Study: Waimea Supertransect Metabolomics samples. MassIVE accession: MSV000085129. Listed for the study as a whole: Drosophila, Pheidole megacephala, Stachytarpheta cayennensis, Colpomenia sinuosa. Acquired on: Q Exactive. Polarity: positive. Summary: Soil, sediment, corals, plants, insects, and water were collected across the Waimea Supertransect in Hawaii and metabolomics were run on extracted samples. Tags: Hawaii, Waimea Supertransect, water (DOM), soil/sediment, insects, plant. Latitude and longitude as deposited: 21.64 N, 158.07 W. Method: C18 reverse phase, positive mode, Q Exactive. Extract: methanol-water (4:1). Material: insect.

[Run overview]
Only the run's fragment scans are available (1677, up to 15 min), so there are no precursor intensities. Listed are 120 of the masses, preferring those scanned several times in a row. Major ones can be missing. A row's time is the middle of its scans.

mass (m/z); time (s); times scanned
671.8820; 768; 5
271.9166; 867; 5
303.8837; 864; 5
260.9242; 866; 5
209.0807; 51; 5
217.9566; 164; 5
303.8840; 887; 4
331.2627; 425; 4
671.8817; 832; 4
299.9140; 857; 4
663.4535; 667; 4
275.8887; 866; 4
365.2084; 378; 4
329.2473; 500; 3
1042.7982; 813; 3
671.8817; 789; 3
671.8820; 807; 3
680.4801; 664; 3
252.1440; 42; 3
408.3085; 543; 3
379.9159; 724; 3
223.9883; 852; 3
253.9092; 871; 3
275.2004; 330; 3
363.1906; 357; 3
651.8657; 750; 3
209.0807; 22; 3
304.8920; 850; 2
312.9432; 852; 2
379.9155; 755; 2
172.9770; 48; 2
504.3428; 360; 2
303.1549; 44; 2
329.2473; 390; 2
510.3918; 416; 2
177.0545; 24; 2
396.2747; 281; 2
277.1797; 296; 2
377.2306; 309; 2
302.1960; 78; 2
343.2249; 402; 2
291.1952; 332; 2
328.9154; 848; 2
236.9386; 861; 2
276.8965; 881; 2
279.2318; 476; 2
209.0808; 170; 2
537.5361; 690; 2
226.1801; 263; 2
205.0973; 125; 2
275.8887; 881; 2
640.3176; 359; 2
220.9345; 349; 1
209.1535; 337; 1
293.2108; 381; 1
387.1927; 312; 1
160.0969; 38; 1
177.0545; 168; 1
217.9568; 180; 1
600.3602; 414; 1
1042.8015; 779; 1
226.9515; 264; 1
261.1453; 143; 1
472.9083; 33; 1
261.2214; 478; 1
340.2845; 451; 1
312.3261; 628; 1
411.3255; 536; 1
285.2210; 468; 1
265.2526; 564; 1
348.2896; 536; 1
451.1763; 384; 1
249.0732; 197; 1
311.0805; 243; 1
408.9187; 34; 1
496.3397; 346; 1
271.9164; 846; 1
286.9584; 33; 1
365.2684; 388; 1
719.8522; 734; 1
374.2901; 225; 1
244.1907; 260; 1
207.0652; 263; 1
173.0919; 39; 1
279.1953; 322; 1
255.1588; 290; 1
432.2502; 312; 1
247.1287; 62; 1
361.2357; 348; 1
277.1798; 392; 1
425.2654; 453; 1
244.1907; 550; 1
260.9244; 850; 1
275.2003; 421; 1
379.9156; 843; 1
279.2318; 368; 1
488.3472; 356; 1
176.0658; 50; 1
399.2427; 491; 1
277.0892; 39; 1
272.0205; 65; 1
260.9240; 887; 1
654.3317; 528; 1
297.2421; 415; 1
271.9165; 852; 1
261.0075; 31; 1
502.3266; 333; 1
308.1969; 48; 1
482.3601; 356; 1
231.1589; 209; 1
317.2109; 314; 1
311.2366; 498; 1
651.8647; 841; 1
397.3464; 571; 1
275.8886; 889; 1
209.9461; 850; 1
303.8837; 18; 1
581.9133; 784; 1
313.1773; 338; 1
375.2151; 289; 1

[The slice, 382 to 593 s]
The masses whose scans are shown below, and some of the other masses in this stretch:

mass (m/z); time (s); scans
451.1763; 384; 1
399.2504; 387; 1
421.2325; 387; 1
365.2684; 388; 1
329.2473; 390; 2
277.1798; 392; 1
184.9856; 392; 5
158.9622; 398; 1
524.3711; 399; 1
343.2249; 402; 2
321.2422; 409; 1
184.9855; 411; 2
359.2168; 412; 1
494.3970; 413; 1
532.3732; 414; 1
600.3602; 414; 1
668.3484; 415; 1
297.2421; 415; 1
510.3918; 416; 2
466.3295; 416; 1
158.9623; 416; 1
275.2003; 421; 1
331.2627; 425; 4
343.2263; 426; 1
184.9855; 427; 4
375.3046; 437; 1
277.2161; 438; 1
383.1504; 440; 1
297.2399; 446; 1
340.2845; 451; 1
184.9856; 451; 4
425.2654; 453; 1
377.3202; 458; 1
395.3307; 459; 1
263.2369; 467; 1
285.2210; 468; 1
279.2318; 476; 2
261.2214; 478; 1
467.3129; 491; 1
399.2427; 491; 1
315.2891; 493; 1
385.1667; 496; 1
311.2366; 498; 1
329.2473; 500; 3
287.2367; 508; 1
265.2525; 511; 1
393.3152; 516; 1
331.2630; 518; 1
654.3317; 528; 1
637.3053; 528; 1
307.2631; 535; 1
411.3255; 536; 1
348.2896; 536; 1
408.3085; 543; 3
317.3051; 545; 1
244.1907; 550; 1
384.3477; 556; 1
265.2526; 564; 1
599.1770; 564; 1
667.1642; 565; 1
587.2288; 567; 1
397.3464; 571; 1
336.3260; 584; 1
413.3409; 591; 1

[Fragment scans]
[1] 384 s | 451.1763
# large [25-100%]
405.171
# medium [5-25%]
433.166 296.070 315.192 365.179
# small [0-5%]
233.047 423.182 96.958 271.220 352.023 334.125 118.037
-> Losses from the precursor: H2O to 433.166, CH2O2 to 405.171. Formula: undetermined. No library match.

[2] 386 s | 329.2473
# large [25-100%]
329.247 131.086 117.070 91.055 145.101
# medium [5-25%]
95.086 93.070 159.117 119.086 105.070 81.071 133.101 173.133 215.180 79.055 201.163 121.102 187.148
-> Probably FA 22:5;O, C22H34O3, as [M+H-H2O]+. Confidence 0.83.
Assigned peaks: 329.247 = C22H33O2+ precursor; 215.180 = C16H23+; 187.148 = C14H19+; 173.133 = C13H17+; 159.117 = C12H15+; 145.101 = C11H13+; 133.101 = C10H13+; 131.086 = C10H11+; 121.102 = C9H13+; 119.086 = C9H11+; 117.070 = C9H9+; 105.070 = C8H9+; 95.086 = C7H11+; 93.070 = C7H9+; 91.055 = C7H7+; 81.071 = C6H9+; 79.055 = C6H7+

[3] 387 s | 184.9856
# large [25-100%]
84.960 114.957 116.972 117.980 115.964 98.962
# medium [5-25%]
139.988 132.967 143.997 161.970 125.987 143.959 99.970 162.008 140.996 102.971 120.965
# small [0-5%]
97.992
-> Reads as inorganic or metal-containing ion. Confidence 0.80.

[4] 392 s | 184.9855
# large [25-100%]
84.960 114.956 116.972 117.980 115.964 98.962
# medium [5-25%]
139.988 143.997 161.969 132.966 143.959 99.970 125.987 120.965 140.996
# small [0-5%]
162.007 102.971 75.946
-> Reads as inorganic or metal-containing ion. Confidence 0.80.

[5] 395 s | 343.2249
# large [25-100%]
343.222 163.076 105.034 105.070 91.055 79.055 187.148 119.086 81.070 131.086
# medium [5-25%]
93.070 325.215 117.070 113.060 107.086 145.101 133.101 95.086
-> Losses from the precursor: H2O to 325.215. Candidate ion formulas, none certain: C20H32NaO3+ 0.28. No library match.

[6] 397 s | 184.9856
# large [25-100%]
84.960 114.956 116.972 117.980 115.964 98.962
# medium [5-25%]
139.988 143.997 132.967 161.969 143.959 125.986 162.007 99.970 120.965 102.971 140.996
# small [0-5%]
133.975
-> Reads as inorganic or metal-containing ion. Confidence 0.80.

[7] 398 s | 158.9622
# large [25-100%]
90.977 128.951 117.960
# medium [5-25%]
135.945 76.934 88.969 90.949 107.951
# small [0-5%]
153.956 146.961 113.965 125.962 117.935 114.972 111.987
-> Reads as salt cluster ion. Confidence 0.80.

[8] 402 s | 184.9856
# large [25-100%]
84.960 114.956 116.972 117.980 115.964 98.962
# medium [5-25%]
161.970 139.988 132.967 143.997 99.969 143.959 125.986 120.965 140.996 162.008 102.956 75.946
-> Reads as inorganic or metal-containing ion. Confidence 0.80.

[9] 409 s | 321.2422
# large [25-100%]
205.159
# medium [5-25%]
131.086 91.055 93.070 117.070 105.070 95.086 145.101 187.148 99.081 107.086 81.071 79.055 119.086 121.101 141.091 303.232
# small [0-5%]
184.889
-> Level 3: related to FA 18:3;O, with +C2H2 (+26.0157 Da). Ion C20H33O3+, neutral C20H32O3. The link is tentative.
Assigned peaks: 303.232 = C20H31O2+ (loss of H2O); 205.159 = C14H21O+; 187.148 = C14H19+; 145.101 = C11H13+; 141.091 = C8H13O2+; 131.086 = C10H11+; 121.101 = C9H13+; 119.086 = C9H11+; 117.070 = C9H9+; 107.086 = C8H11+; 105.070 = C8H9+; 99.081 = C6H11O+; 95.086 = C7H11+; 93.070 = C7H9+; 91.055 = C7H7+; 81.071 = C6H9+; 79.055 = C6H7+

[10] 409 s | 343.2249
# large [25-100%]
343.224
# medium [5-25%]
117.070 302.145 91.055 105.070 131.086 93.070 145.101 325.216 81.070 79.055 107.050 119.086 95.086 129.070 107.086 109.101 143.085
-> Losses from the precursor: H2O to 325.216. Formula: undetermined. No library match.

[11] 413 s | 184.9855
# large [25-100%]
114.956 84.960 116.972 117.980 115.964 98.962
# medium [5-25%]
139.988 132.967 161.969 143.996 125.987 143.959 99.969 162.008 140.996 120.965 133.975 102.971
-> Reads as inorganic or metal-containing ion. Confidence 0.80.

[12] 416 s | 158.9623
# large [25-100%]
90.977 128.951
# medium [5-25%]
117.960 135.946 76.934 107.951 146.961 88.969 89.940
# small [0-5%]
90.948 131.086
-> Reads as salt cluster ion. Confidence 0.80.

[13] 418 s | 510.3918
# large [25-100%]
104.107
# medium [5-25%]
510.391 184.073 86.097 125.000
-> Probably LPC O-18:0, C26H56NO6P, as [M+H]+. Confidence 0.76.
Assigned peaks: 510.391 = C26H57NO6P+ precursor; 184.073 = C5H15NO4P+; 125.000 = C2H6O4P+; 104.107 = C5H14NO+; 86.097 = C5H12N+

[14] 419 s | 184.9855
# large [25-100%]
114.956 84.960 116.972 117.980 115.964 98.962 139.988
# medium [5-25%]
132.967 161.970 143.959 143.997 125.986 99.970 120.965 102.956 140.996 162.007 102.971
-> Reads as inorganic or metal-containing ion. Confidence 0.80.

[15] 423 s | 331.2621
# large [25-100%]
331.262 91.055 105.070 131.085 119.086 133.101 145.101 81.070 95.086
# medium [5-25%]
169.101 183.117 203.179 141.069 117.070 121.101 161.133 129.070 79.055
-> Likely formula C22H34O2 ([M+H]+, ion C22H35O2+). Confidence 0.81.
Assigned peaks: 331.262 = C22H35O2+ precursor; 203.179 = C15H23+; 169.101 = C13H13+; 161.133 = C12H17+; 145.101 = C11H13+; 141.069 = C11H9+; 133.101 = C10H13+; 131.085 = C10H11+; 129.070 = C10H9+; 121.101 = C9H13+; 119.086 = C9H11+; 117.070 = C9H9+; 105.070 = C8H9+; 95.086 = C7H11+; 91.055 = C7H7+; 81.070 = C6H9+; 79.055 = C6H7+

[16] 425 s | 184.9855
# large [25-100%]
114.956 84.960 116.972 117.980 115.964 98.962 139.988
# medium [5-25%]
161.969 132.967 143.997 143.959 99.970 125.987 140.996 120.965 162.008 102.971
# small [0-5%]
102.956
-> Reads as inorganic or metal-containing ion. Confidence 0.80.

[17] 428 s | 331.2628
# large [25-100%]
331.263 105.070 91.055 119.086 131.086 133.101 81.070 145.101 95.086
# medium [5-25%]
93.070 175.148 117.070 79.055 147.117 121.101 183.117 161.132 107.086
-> Likely formula C22H34O2 ([M+H]+, ion C22H35O2+). Confidence 0.81.
Assigned peaks: 331.263 = C22H35O2+ precursor; 175.148 = C13H19+; 161.132 = C12H17+; 147.117 = C11H15+; 145.101 = C11H13+; 133.101 = C10H13+; 131.086 = C10H11+; 121.101 = C9H13+; 119.086 = C9H11+; 117.070 = C9H9+; 107.086 = C8H11+; 105.070 = C8H9+; 95.086 = C7H11+; 93.070 = C7H9+; 91.055 = C7H7+; 81.070 = C6H9+; 79.055 = C6H7+

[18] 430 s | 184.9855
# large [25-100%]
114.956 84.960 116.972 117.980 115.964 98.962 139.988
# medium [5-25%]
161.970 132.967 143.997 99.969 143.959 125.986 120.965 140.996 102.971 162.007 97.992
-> Reads as inorganic or metal-containing ion. Confidence 0.80.

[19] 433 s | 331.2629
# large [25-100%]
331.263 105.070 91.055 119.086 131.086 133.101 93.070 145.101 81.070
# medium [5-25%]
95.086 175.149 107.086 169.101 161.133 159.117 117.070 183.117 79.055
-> Likely formula C22H34O2 ([M+H]+, ion C22H35O2+). Confidence 0.81.
Assigned peaks: 331.263 = C22H35O2+ precursor; 175.149 = C13H19+; 169.101 = C13H13+; 161.133 = C12H17+; 159.117 = C12H15+; 145.101 = C11H13+; 133.101 = C10H13+; 131.086 = C10H11+; 119.086 = C9H11+; 117.070 = C9H9+; 107.086 = C8H11+; 105.070 = C8H9+; 95.086 = C7H11+; 93.070 = C7H9+; 91.055 = C7H7+; 81.070 = C6H9+; 79.055 = C6H7+

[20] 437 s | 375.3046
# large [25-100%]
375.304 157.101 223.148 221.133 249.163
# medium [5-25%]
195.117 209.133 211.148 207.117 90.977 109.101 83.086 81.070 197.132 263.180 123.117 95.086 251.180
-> Candidate ion formulas, none certain: C28H39+ 0.84. If C28H39+: fragment formulas: 263.180 C20H23+, 251.180 C19H23+, 249.163 C19H21+, 223.148 C17H19+, 221.133 C17H17+, 211.148 C16H19+, 209.133 C16H17+, 207.117 C16H15+, 197.132 C15H17+, 195.117 C15H15+, 157.101 C12H13+, 123.117 C9H15+, 109.101 C8H13+, 95.086 C7H11+, 83.086 C6H11+, 81.070 C6H9+. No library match.

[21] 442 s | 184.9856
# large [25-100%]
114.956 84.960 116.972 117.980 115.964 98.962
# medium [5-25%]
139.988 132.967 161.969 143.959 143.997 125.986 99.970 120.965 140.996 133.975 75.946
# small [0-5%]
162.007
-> Reads as inorganic or metal-containing ion. Confidence 0.80.

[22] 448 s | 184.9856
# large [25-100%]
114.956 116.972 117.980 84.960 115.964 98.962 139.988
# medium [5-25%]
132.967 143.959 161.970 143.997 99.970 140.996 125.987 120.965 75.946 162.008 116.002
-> Reads as inorganic or metal-containing ion. Confidence 0.80.

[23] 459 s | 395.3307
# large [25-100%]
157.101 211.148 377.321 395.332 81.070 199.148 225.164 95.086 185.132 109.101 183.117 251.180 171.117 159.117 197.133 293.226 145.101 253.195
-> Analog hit: Ergosterol | CC(C)C(C)C=CC(C)C1CCC2C3=CC=C4CC(O)CCC4(C)C3CCC21C | [M+H]+ | delta -2.0157 | -H2. Ion C28H43O+, neutral C28H42O. Reads as two fewer hydrogens (one more ring or double bond). The formula is firmer than the structure.
Assigned peaks: 395.332 = C28H43O+ precursor; 377.321 = C28H41+ (loss of H2O); 253.195 = C19H25+; 251.180 = C19H23+; 225.164 = C17H21+; 211.148 = C16H19+; 199.148 = C15H19+; 197.133 = C15H17+; 185.132 = C14H17+; 183.117 = C14H15+; 171.117 = C13H15+; 159.117 = C12H15+; 157.101 = C12H13+; 145.101 = C11H13+; 109.101 = C8H13+; 95.086 = C7H11+; 81.070 = C6H9+

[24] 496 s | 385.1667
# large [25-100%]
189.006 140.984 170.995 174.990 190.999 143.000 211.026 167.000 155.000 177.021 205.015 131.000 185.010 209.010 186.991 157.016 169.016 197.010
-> Probably not a sample metabolite as such: nickel adduct ion, NiC14H35N2O4S+. Confidence 0.56.

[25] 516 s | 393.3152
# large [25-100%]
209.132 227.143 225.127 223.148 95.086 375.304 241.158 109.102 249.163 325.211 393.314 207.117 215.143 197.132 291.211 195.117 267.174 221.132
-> Tentative composition C28H41O+. Confidence 0.80.
Assigned peaks: 393.314 = C28H41O+ precursor; 291.211 = C22H27+; 267.174 = C19H23O+; 249.163 = C19H21+; 241.158 = C17H21O+; 227.143 = C16H19O+; 225.127 = C16H17O+; 223.148 = C17H19+; 221.132 = C17H17+; 215.143 = C15H19O+; 209.132 = C16H17+; 207.117 = C16H15+; 197.132 = C15H17+; 195.117 = C15H15+; 109.102 = C8H13+; 95.086 = C7H11+

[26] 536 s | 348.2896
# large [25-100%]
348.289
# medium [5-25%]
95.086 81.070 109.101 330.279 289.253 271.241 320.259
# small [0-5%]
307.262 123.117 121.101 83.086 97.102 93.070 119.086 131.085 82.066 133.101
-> Ion formula C22H38NO2+; adduct and structure open. Confidence 0.98.
Assigned peaks: 348.289 = C22H38NO2+ precursor; 330.279 = C22H36NO+ (loss of H2O); 320.259 = C20H34NO2+ (loss of C2H4); 289.253 = C20H33O+ (loss of C2H5NO); 133.101 = C10H13+; 131.085 = C10H11+; 123.117 = C9H15+; 121.101 = C9H13+; 119.086 = C9H11+; 109.101 = C8H13+; 97.102 = C7H13+; 95.086 = C7H11+; 93.070 = C7H9+; 83.086 = C6H11+; 82.066 = C5H8N+; 81.070 = C6H9+

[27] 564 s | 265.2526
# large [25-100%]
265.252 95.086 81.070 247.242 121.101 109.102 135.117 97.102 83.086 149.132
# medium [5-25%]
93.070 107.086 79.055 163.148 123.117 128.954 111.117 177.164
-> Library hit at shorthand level: FA 18:1 | C18H34O2 | [M+H-H2O]+. Double-bond position and branching are not determined.
Assigned peaks: 265.252 = C18H33O+ precursor; 247.242 = C18H31+ (loss of H2O); 177.164 = C13H21+ (loss of C5H12O); 163.148 = C12H19+; 149.132 = C11H17+; 135.117 = C10H15+; 123.117 = C9H15+; 121.101 = C9H13+; 111.117 = C8H15+; 109.102 = C8H13+; 107.086 = C8H11+; 97.102 = C7H13+; 95.086 = C7H11+; 93.070 = C7H9+; 83.086 = C6H11+; 81.070 = C6H9+; 79.055 = C6H7+

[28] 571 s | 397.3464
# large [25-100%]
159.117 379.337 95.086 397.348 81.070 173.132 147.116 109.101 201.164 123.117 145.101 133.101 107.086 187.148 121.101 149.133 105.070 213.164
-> Ion formula C28H45O+; adduct and structure open. Confidence 1.00.
Structure candidates, most likely first: CC(C)=C(C)CCC(C)C1CCC2C3=CC=C4CC(O)CCC4(C)C3CCC21C as [M+H]+: 17%; CC(CCC(C)C(C)(C)O)C1CCC2C3=CC=C4CC(O)CCC4(C)C3CCC21C as [M+H-H2O]+: 9%; not listed: 74%
Assigned peaks: 397.348 = C28H45O+ precursor; 379.337 = C28H43+ (loss of H2O); 213.164 = C16H21+; 201.164 = C15H21+; 187.148 = C14H19+; 173.132 = C13H17+; 159.117 = C12H15+; 149.133 = C11H17+; 147.116 = C11H15+; 145.101 = C11H13+; 133.101 = C10H13+; 123.117 = C9H15+; 121.101 = C9H13+; 109.101 = C8H13+; 107.086 = C8H11+; 105.070 = C8H9+; 95.086 = C7H11+; 81.070 = C6H9+

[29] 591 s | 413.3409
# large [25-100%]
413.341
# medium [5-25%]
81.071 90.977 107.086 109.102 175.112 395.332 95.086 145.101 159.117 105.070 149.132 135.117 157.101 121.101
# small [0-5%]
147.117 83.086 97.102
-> Ion formula C28H45O2+; adduct and structure open. Confidence 1.00.
Structure candidates for C28H44O2 [M+H]+, most likely first: C=C(CCC(C)C1CCC2C3C(=O)C=C4CC(O)CCC4(C)C3CCC12C)C(C)C: 22%; 1alpha-hydroxyvitamin D2, C=C1C(=CC=C2CCCC3(C)C2CCC3C(C)C=CC(C)C(C)C)CC(O)CC1O: 12%; CCC(C=CCC1CCC2C3C(=O)C=C4CC(O)CCC4(C)C3CCC12C)C(C)C: 5%; not listed: 61%
Assigned peaks: 413.341 = C28H45O2+ precursor; 395.332 = C28H43O+ (loss of H2O); 175.112 = C12H15O+; 159.117 = C12H15+; 157.101 = C12H13+; 149.132 = C11H17+; 147.117 = C11H15+; 145.101 = C11H13+; 135.117 = C10H15+; 121.101 = C9H13+; 109.102 = C8H13+; 107.086 = C8H11+; 105.070 = C8H9+; 97.102 = C7H13+; 95.086 = C7H11+; 83.086 = C6H11+; 81.071 = C6H9+

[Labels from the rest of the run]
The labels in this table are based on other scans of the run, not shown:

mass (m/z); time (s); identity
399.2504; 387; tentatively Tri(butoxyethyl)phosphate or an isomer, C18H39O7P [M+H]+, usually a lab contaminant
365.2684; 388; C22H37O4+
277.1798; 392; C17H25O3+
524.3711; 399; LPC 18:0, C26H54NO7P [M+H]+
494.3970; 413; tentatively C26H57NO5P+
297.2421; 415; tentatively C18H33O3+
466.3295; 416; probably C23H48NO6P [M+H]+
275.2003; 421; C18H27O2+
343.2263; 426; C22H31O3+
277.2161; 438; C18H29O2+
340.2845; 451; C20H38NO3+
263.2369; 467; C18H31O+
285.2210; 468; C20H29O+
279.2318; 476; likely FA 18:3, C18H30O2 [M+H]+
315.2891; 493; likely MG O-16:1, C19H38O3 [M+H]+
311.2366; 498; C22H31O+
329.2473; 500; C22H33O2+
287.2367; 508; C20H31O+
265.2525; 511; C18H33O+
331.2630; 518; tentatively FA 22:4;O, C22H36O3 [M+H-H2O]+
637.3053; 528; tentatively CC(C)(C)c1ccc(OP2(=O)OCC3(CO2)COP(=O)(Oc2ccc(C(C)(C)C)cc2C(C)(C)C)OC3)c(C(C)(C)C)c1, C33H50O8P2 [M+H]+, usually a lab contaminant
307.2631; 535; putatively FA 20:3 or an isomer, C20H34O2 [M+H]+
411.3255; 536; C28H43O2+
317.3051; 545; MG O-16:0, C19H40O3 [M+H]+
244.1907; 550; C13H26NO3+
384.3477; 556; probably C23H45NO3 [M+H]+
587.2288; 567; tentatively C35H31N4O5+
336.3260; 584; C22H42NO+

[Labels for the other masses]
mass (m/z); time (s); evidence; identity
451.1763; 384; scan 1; not assigned
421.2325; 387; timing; probably [M+Na]+ of the molecule that gives 399.2504 (tentatively Tri(butoxyethyl)phosphate or an isomer), usually a lab contaminant
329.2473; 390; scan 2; likely FA 22:5;O, C22H34O3 [M+H-H2O]+
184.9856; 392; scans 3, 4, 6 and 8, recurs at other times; probably an inorganic or metal-containing ion (perhaps background, or a peak's tail)
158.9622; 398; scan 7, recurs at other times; probably a salt cluster ion (perhaps background, or a peak's tail)
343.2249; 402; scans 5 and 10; not assigned
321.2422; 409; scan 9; C20H33O3+
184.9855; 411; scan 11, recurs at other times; probably an inorganic or metal-containing ion (perhaps background, or a peak's tail)
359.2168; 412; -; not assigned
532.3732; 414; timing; probably [M+Na]+ of the molecule that gives 510.3918 (likely LPC O-18:0)
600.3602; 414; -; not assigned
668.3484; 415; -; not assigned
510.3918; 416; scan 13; likely LPC O-18:0, C26H56NO6P [M+H]+
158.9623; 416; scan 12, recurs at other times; probably a salt cluster ion (perhaps background, or a peak's tail)
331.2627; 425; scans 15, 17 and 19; probably C22H34O2 [M+H]+
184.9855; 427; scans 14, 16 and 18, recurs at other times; probably an inorganic or metal-containing ion (perhaps background, or a peak's tail)
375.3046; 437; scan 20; not assigned
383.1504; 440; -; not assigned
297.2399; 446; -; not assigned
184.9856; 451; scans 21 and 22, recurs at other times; probably an inorganic or metal-containing ion (perhaps background, or a peak's tail)
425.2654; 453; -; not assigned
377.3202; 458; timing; probably [M+H-H2O]+ of the molecule that gives 395.3307 (C28H42O)
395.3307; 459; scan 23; probably C28H42O [M+H]+
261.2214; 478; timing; probably [M+H-H2O]+ of the molecule that gives 279.2318 (likely FA 18:3)
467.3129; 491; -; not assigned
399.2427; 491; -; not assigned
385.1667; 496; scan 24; probably a nickel adduct ion
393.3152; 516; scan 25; tentatively C28H41O+
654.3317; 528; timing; probably [M+NH4]+ of the molecule that gives 637.3053 (C33H50O8P2), usually a lab contaminant
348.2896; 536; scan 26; C22H38NO2+
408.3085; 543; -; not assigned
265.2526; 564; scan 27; putatively FA 18:1, C18H34O2 [M+H-H2O]+
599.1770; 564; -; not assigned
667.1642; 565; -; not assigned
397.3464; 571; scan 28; C28H45O+
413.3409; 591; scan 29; C28H45O2+

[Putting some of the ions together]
- At 387 s, 2 masses probably come from one molecule, tentatively Tri(butoxyethyl)phosphate or an isomer (C18H39O7P), usually a lab contaminant: 399.2504 [M+H]+ and 421.2325 [M+Na]+.
- At 416 s, 2 masses probably come from one molecule, likely LPC O-18:0 (C26H56NO6P): 510.3918 [M+H]+ and 532.3732 [M+Na]+.
- At 459 s, 2 masses probably come from one molecule, C28H42O: 395.3307 [M+H]+ and 377.3202 [M+H-H2O]+.
- At 476 s, 2 masses probably come from one molecule, likely FA 18:3 (C18H30O2): 279.2318 [M+H]+ and 261.2214 [M+H-H2O]+.
- At 528 s, 2 masses probably come from one molecule, tentatively CC(C)(C)c1ccc(OP2(=O)OCC3(CO2)COP(=O)(Oc2ccc(C(C)(C)C)cc2C(C)(C)C)OC3)c(C(C)(C)C)c1 (C33H50O8P2), usually a lab contaminant: 637.3053 [M+H]+ and 654.3317 [M+NH4]+.